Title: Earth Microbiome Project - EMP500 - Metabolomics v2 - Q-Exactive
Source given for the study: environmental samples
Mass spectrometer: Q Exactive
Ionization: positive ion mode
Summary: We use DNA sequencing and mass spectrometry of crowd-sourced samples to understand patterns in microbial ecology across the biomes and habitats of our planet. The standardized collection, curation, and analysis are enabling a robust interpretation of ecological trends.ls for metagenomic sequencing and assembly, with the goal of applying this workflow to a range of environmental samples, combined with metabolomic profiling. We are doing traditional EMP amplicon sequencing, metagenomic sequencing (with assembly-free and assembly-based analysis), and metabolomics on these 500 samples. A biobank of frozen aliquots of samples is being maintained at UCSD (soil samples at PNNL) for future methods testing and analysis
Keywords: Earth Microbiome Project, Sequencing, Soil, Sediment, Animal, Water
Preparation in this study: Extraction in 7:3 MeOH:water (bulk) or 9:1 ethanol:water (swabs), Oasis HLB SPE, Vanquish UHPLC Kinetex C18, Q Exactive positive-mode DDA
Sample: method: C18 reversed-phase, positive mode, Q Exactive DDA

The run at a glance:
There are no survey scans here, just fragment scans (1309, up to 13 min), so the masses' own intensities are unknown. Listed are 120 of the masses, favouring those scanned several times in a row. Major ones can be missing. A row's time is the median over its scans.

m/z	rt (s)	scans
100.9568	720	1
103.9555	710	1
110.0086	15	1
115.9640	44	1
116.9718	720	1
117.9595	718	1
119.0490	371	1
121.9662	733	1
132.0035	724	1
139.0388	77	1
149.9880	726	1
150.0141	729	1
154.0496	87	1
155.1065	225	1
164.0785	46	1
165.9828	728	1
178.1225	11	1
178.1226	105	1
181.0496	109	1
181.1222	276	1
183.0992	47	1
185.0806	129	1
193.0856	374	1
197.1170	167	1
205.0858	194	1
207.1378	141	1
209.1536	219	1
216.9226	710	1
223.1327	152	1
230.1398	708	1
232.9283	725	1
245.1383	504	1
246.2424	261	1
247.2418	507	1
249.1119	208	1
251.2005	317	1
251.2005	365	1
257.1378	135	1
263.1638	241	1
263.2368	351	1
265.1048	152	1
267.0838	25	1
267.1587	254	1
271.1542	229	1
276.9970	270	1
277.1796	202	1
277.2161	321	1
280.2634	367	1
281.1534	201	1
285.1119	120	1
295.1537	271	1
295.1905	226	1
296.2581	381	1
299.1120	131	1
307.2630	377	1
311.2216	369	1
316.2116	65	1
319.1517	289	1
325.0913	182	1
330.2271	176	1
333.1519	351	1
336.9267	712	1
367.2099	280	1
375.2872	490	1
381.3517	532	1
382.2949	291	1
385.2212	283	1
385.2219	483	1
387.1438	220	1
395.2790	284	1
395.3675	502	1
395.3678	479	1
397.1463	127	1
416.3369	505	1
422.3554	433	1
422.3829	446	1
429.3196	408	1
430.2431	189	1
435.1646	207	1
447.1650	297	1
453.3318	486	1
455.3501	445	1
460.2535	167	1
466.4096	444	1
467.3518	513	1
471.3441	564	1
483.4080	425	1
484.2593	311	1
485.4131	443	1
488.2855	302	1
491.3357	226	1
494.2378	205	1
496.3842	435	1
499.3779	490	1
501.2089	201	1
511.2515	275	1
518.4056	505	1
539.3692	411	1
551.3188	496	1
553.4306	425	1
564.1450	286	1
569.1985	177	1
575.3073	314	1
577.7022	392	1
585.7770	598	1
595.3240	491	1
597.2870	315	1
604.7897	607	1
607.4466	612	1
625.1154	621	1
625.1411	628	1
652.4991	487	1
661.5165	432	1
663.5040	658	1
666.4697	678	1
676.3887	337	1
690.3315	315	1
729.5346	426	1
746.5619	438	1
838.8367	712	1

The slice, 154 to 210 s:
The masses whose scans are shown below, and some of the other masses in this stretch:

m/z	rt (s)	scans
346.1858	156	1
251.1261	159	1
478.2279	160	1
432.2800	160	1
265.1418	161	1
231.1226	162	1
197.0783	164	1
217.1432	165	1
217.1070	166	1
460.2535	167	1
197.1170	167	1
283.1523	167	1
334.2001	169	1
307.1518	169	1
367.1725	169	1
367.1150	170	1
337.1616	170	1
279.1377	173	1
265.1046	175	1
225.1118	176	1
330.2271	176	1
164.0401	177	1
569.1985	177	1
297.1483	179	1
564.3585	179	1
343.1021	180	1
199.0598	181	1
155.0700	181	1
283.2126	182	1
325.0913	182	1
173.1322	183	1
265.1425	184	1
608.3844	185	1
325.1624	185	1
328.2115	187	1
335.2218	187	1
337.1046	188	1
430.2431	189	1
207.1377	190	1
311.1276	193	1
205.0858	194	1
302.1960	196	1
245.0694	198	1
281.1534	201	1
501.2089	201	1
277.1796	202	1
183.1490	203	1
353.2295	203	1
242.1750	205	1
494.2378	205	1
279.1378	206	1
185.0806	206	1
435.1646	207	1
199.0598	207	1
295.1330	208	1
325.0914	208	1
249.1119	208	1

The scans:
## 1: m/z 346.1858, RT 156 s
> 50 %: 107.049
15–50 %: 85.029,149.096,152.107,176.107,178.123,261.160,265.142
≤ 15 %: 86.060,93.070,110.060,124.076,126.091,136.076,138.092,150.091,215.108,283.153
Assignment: The ion is C16H28NO7+.
Peaks:
  85.029 C4H5O2+
  93.070 C7H9+
  107.049 C7H7O+
  149.096 C10H13O+
  150.091 C9H12NO+
  152.107 C9H14NO+
  176.107 C11H14NO+
  178.123 C11H16NO+
  283.153 C15H23O5+ (loss of CH5NO2)

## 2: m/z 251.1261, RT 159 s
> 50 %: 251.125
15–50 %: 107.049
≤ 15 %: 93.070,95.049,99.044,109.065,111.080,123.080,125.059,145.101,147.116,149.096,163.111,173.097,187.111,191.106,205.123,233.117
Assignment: Low-mass fragments fit 149.096 C10H13O+, 147.116 C11H15+, 145.101 C11H13+, 125.059 C7H9O2+, 123.080 C8H11O+, 111.080 C7H11O+, 109.065 C7H9O+, 107.049 C7H7O+, 99.044 C5H7O2+, 95.049 C6H7O+, 93.070 C7H9+.

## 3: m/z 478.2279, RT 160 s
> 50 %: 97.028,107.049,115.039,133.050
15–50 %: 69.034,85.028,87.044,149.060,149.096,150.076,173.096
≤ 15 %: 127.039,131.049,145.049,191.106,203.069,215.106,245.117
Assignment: The ion is C21H36NO11+. Likely class: Fatty Acyls.
Peaks:
  69.034 C4H5O+
  85.028 C4H5O2+
  87.044 C4H7O2+
  97.028 C5H5O2+
  107.049 C7H7O+
  115.039 C5H7O3+
  127.039 C6H7O3+
  131.049 C9H7O+
  133.050 C5H9O4+
  145.049 C6H9O4+
  149.060 C9H9O2+
  149.096 C10H13O+
  150.076 C5H12NO4+
  173.096 C12H13O+
  191.106 C12H15O2+
  203.069 C12H11O3+
  215.106 C14H15O2+
  245.117 C15H17O3+

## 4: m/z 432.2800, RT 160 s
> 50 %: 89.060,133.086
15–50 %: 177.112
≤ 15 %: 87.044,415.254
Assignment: [M+NH4]+ of C18H38O10, probably Nonaethylene glycol, OCCOCCOCCOCCOCCOCCOCCOCCOCCO. Likely class: Organooxygen compounds.
Peaks:
  87.044 C4H7O2+
  89.060 C4H9O2+ from *CCOCCO
  133.086 C6H13O3+ from *CCOCCOCCO
  177.112 C8H17O4+ from *CCOCCOCCOCCO
  415.254 C18H39O10+ (loss of NH3)
Possible structures for C18H38O10 [M+NH4]+ (probability):
  Nonaethylene glycol, OCCOCCOCCOCCOCCOCCOCCOCCOCCO, p=0.87
  something else, p=0.13

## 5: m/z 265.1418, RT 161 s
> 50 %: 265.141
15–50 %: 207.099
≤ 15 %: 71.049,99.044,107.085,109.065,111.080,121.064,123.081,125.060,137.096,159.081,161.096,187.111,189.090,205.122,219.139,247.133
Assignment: Best ion formula, uncertain: C13H22NaO4+. A better scan would help confirm this.
Peaks:
  71.049 C4H7O+
  99.044 C5H7O2+
  107.085 C8H11+
  109.065 C7H9O+
  111.080 C7H11O+
  121.064 C8H9O+
  123.081 C8H11O+
  125.060 C7H9O2+
  137.096 C9H13O+
  159.081 C11H11O+
  161.096 C11H13O+
  187.111 C13H15O+
  205.122 C13H17O2+
  207.099 C10H16NaO3+ (loss of C3H6O)
  265.141 C13H22NaO4+ (precursor)

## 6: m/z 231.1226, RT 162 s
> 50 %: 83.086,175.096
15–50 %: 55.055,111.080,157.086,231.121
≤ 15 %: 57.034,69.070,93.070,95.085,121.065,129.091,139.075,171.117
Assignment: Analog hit: Suberyl glycine | O=C(O)CCCCCCC(=O)NCC(=O)O | [M+H]+ | delta -0.9952 | +CH -N. That gives C11H18O5 ([M+H]+). The scaffold is a hypothesis.
Peaks:
  55.055 C4H7+
  69.070 C5H9+
  83.086 C6H11+
  93.070 C7H9+
  95.085 C7H11+
  111.080 C7H11O+
  121.065 C8H9O+
  129.091 C7H13O2+
  139.075 C8H11O2+ (loss of C3H8O3)
  157.086 C8H13O3+ (loss of C3H6O2)
  175.096 C8H15O4+ (loss of C3H4O)
  231.121 C11H19O5+ (precursor)

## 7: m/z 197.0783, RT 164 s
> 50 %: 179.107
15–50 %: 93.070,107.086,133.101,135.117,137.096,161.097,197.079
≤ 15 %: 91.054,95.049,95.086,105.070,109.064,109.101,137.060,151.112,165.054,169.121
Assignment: Best ion formula, uncertain: C8H14NaO4+. Much of the strong signal is not assigned to this ion.

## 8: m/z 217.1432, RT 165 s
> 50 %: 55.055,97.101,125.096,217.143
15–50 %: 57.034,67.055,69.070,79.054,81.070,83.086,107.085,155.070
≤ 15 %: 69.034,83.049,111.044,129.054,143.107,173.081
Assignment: Tentatively the lipid MG 8:0;O (C11H22O5, [M+H-H2O]+).
Peaks:
  55.055 C4H7+
  57.034 C3H5O+
  67.055 C5H7+
  69.034 C4H5O+
  69.070 C5H9+
  79.054 C6H7+
  81.070 C6H9+
  83.049 C5H7O+
  83.086 C6H11+
  97.101 C7H13+
  107.085 C8H11+
  111.044 C6H7O2+
  125.096 C8H13O+ (loss of C3H8O3)
  129.054 C6H9O3+ (loss of C5H12O)
  143.107 C8H15O2+ (loss of C3H6O2)
  155.070 C8H11O3+
  173.081 C8H13O4+ (loss of C3H8)
  217.143 C11H21O4+ (precursor)

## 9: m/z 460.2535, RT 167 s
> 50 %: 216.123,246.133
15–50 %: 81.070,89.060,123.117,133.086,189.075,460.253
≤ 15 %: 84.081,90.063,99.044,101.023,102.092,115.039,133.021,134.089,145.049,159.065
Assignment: Likely formula C22H37NO9 ([M+H]+, ion C22H38NO9+).
Peaks:
  81.070 C6H9+
  84.081 C5H10N+
  89.060 C4H9O2+
  99.044 C5H7O2+
  101.023 C4H5O3+
  102.092 C5H12NO+
  115.039 C5H7O3+
  123.117 C9H15+
  133.086 C6H13O3+
  145.049 C6H9O4+
  159.065 C7H11O4+
  189.075 C8H13O5+
  216.123 C10H18NO4+
  246.133 C11H20NO5+
  460.253 C22H38NO9+ (precursor)
Possible structures for C22H37NO9 [M+H]+ (probability):
  COC(=O)CCC(=O)OC1CC(C)(C)N(CCOC(=O)CCC(=O)OCCO)C(C)(C)C1 (in silico), p=0.20
  something else, p=0.80

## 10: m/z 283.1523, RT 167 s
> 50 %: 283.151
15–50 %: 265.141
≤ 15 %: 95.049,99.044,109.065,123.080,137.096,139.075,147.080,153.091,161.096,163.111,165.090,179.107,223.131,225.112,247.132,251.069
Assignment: Precursor loses H2O to 265.141, 2 H2O to 247.132, C2H4O2 to 223.131, C6H10O4 to 137.096. Low-mass fragments fit 163.111 C11H15O+, 153.091 C9H13O2+, 137.096 C9H13O+, 123.080 C8H11O+, 109.065 C7H9O+, 99.044 C5H7O2+, 95.049 C6H7O+.

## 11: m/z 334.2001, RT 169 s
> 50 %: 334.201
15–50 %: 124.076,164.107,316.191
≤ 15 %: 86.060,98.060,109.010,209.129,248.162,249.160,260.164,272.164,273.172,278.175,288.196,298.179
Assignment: Best ion formula, uncertain: C19H28NO4+.
Peaks:
  86.060 C4H8NO+
  98.060 C5H8NO+
  124.076 C7H10NO+
  164.107 C10H14NO+
  260.164 C16H22NO2+ (loss of C3H6O2)
  272.164 C17H22NO2+ (loss of C2H6O2)
  278.175 C16H24NO3+ (loss of C3H4O)
  288.196 C18H26NO2+ (loss of CH2O2)
  316.191 C19H26NO3+ (loss of H2O)
  334.201 C19H28NO4+ (precursor)
Possible structures for C19H27NO4 [M+H]+ (probability):
  Drotebanol, COc1ccc2c(c1OC)C13CCN(C)C(C2)C1(O)CCC(O)C3, p=0.18
  something else, p=0.82

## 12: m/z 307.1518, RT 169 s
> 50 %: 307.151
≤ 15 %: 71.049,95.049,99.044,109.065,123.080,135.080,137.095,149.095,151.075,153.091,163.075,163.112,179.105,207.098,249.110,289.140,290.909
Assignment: Best ion formula, uncertain: C15H24NaO5+.
Peaks:
  71.049 C4H7O+
  95.049 C6H7O+
  99.044 C5H7O2+
  109.065 C7H9O+
  123.080 C8H11O+
  135.080 C9H11O+
  137.095 C9H13O+
  149.095 C10H13O+
  151.075 C9H11O2+
  153.091 C9H13O2+
  163.075 C10H11O2+
  163.112 C11H15O+
  207.098 C10H16NaO3+
  249.110 C12H18NaO4+ (loss of C3H6O)
  289.140 C15H22NaO4+ (loss of H2O)
  307.151 C15H24NaO5+ (precursor)

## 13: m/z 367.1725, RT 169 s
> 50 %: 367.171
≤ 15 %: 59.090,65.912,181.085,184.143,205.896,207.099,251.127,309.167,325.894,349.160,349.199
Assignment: Best ion formula, uncertain: C17H28NaO7+.

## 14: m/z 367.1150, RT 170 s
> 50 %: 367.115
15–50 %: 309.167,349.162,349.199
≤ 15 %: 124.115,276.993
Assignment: Best ion formula, uncertain: C19H20NaO6+. Another ion of the same compound would help confirm this.

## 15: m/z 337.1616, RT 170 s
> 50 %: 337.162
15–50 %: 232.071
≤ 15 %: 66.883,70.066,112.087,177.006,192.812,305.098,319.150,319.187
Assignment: Precursor loses H2O to 319.150. Formula candidates: C14H21N6O4+ 0.80. If right, neutral C14H20N6O4, [M+H]+. Assuming C14H21N6O4+: assigned product ions: 319.150 C14H19N6O3+, 232.071 C11H10N3O3+, 112.087 C5H10N3+, 70.066 C4H8N+.

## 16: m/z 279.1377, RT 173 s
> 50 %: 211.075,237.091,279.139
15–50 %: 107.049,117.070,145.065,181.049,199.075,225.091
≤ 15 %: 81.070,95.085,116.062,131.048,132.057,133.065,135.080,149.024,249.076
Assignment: Best ion formula, uncertain: C19H19O2+.
Peaks:
  81.070 C6H9+
  95.085 C7H11+
  107.049 C7H7O+
  116.062 C9H8+•
  117.070 C9H9+
  131.048 C9H7O+
  132.057 C9H8O+•
  133.065 C9H9O+
  135.080 C9H11O+
  145.065 C10H9O+
  199.075 C13H11O2+ (loss of C6H8)
  211.075 C14H11O2+ (loss of C5H8)
  225.091 C15H13O2+ (loss of C4H6)
  237.091 C16H13O2+ (loss of C3H6)
  279.139 C19H19O2+ (precursor)
Possible structures for C19H18O2 [M+H]+ (probability):
  Oc1ccc2cc1Oc1ccc(cc1)CCC=CC=CC2, p=0.19
  Oc1ccc2cc1-c1cc(ccc1O)CCC=CC=CC2, p=0.08
  C=Cc1cc(O)ccc1C1=Cc2ccc(O)cc2CCC1, p=0.03
  something else, p=0.70

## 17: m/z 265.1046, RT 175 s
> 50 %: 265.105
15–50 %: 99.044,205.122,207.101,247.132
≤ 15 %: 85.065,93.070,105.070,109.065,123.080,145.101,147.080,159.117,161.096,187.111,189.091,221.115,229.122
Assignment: Likely formula C12H18O5 ([M+Na]+, ion C12H18NaO5+).
Peaks:
  85.065 C5H9O+
  93.070 C7H9+
  99.044 C5H7O2+
  105.070 C8H9+
  109.065 C7H9O+
  123.080 C8H11O+
  145.101 C11H13+
  147.080 C10H11O+
  161.096 C11H13O+
  189.091 C12H13O2+
  207.101 C12H15O3+
  221.115 C11H18NaO3+ (loss of CO2)
  265.105 C12H18NaO5+ (precursor)

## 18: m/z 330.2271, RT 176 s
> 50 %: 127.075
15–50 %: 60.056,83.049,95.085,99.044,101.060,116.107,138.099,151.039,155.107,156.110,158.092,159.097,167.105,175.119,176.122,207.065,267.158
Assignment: Low-mass fragments fit 155.107 C9H15O2+, 127.075 C7H11O2+, 101.060 C5H9O2+, 99.044 C5H7O2+, 95.085 C7H11+, 83.049 C5H7O+.

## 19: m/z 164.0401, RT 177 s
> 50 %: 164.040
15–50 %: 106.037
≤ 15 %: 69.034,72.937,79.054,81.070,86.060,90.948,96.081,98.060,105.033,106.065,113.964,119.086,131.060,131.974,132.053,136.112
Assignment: Low-mass fragments fit 131.060 C8H7N2+.

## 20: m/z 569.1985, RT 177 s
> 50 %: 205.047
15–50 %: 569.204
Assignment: Best ion formula, uncertain: C28H34NaO11+.
Peaks:
  205.047 C9H10NaO4+
  569.204 C28H34NaO11+ (precursor)

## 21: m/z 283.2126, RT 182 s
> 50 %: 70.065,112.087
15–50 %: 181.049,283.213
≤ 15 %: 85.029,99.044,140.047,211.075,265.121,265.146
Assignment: Low-mass fragments fit 112.087 C5H10N3+, 70.065 C4H8N+. Possible markers: 70.065 (proline immonium).

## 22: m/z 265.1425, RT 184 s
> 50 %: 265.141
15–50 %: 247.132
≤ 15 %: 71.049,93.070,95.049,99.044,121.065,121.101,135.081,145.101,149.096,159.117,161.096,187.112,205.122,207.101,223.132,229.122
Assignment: Precursor loses H2O to 247.132, 2 H2O to 229.122, C2H2O to 223.132, C2H4O2 to 205.122. Low-mass fragments fit 159.117 C12H15+, 149.096 C10H13O+, 145.101 C11H13+, 135.081 C9H11O+, 121.101 C9H13+, 121.065 C8H9O+, 99.044 C5H7O2+, 95.049 C6H7O+, 93.070 C7H9+, 71.049 C4H7O+.

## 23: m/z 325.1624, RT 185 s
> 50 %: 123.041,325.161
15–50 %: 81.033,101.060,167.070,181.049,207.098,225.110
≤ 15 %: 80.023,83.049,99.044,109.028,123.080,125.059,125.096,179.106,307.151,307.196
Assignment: Precursor loses H2O to 307.151. Low-mass fragments fit 125.096 C8H13O+, 123.080 C8H11O+, 109.028 C6H5O2+, 101.060 C5H9O2+, 99.044 C5H7O2+, 83.049 C5H7O+, 81.033 C5H5O+.

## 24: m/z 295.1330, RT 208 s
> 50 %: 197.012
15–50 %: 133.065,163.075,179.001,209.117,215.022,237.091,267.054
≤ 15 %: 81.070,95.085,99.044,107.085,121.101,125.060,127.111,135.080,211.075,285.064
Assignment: The ion is C19H19O3+. A better scan would help confirm this.

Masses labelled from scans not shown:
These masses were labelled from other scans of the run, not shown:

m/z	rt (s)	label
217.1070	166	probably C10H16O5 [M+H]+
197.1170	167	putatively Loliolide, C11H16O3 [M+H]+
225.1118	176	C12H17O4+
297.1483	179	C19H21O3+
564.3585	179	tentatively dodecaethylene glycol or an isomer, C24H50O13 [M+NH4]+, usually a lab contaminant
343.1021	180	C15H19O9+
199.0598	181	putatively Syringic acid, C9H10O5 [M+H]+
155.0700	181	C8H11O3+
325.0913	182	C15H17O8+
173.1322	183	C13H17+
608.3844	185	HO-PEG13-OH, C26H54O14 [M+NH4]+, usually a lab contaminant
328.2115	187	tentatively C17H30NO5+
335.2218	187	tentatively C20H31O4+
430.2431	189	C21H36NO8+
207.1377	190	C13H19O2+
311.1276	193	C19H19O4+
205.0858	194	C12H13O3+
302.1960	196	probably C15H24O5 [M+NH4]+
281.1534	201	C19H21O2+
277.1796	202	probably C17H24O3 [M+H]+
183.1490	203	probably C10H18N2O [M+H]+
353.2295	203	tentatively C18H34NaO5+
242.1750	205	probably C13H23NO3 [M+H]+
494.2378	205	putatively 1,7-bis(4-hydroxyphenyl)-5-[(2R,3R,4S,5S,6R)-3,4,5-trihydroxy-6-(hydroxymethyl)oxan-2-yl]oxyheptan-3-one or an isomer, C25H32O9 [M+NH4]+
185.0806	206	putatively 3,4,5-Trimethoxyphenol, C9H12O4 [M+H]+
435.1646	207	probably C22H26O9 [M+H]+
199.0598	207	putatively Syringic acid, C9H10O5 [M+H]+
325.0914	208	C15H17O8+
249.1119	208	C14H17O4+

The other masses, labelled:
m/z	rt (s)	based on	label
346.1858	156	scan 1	C16H28NO7+
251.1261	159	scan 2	unlabelled
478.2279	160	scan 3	C21H36NO11+
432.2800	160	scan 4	likely Nonaethylene glycol, C18H38O10 [M+NH4]+, usually a lab contaminant
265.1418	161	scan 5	tentatively C13H22NaO4+
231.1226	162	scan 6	probably C11H18O5 [M+H]+
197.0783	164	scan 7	tentatively C8H14NaO4+ (the spectrum may be mixed)
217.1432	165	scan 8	tentatively MG 8:0;O, C11H22O5 [M+H-H2O]+
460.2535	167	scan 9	probably C22H37NO9 [M+H]+
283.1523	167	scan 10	unlabelled
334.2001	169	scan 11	tentatively C19H28NO4+
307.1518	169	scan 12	tentatively C15H24NaO5+
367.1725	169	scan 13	tentatively C17H28NaO7+
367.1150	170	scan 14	tentatively C19H20NaO6+
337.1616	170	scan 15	unlabelled
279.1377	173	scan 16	tentatively C19H19O2+
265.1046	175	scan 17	probably C12H18O5 [M+Na]+
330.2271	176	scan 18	unlabelled
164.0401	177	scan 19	unlabelled
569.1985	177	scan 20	tentatively C28H34NaO11+
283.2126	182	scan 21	unlabelled
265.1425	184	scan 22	unlabelled
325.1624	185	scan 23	unlabelled
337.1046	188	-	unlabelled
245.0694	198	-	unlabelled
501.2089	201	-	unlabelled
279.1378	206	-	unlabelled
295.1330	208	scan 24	probably C19H19O3+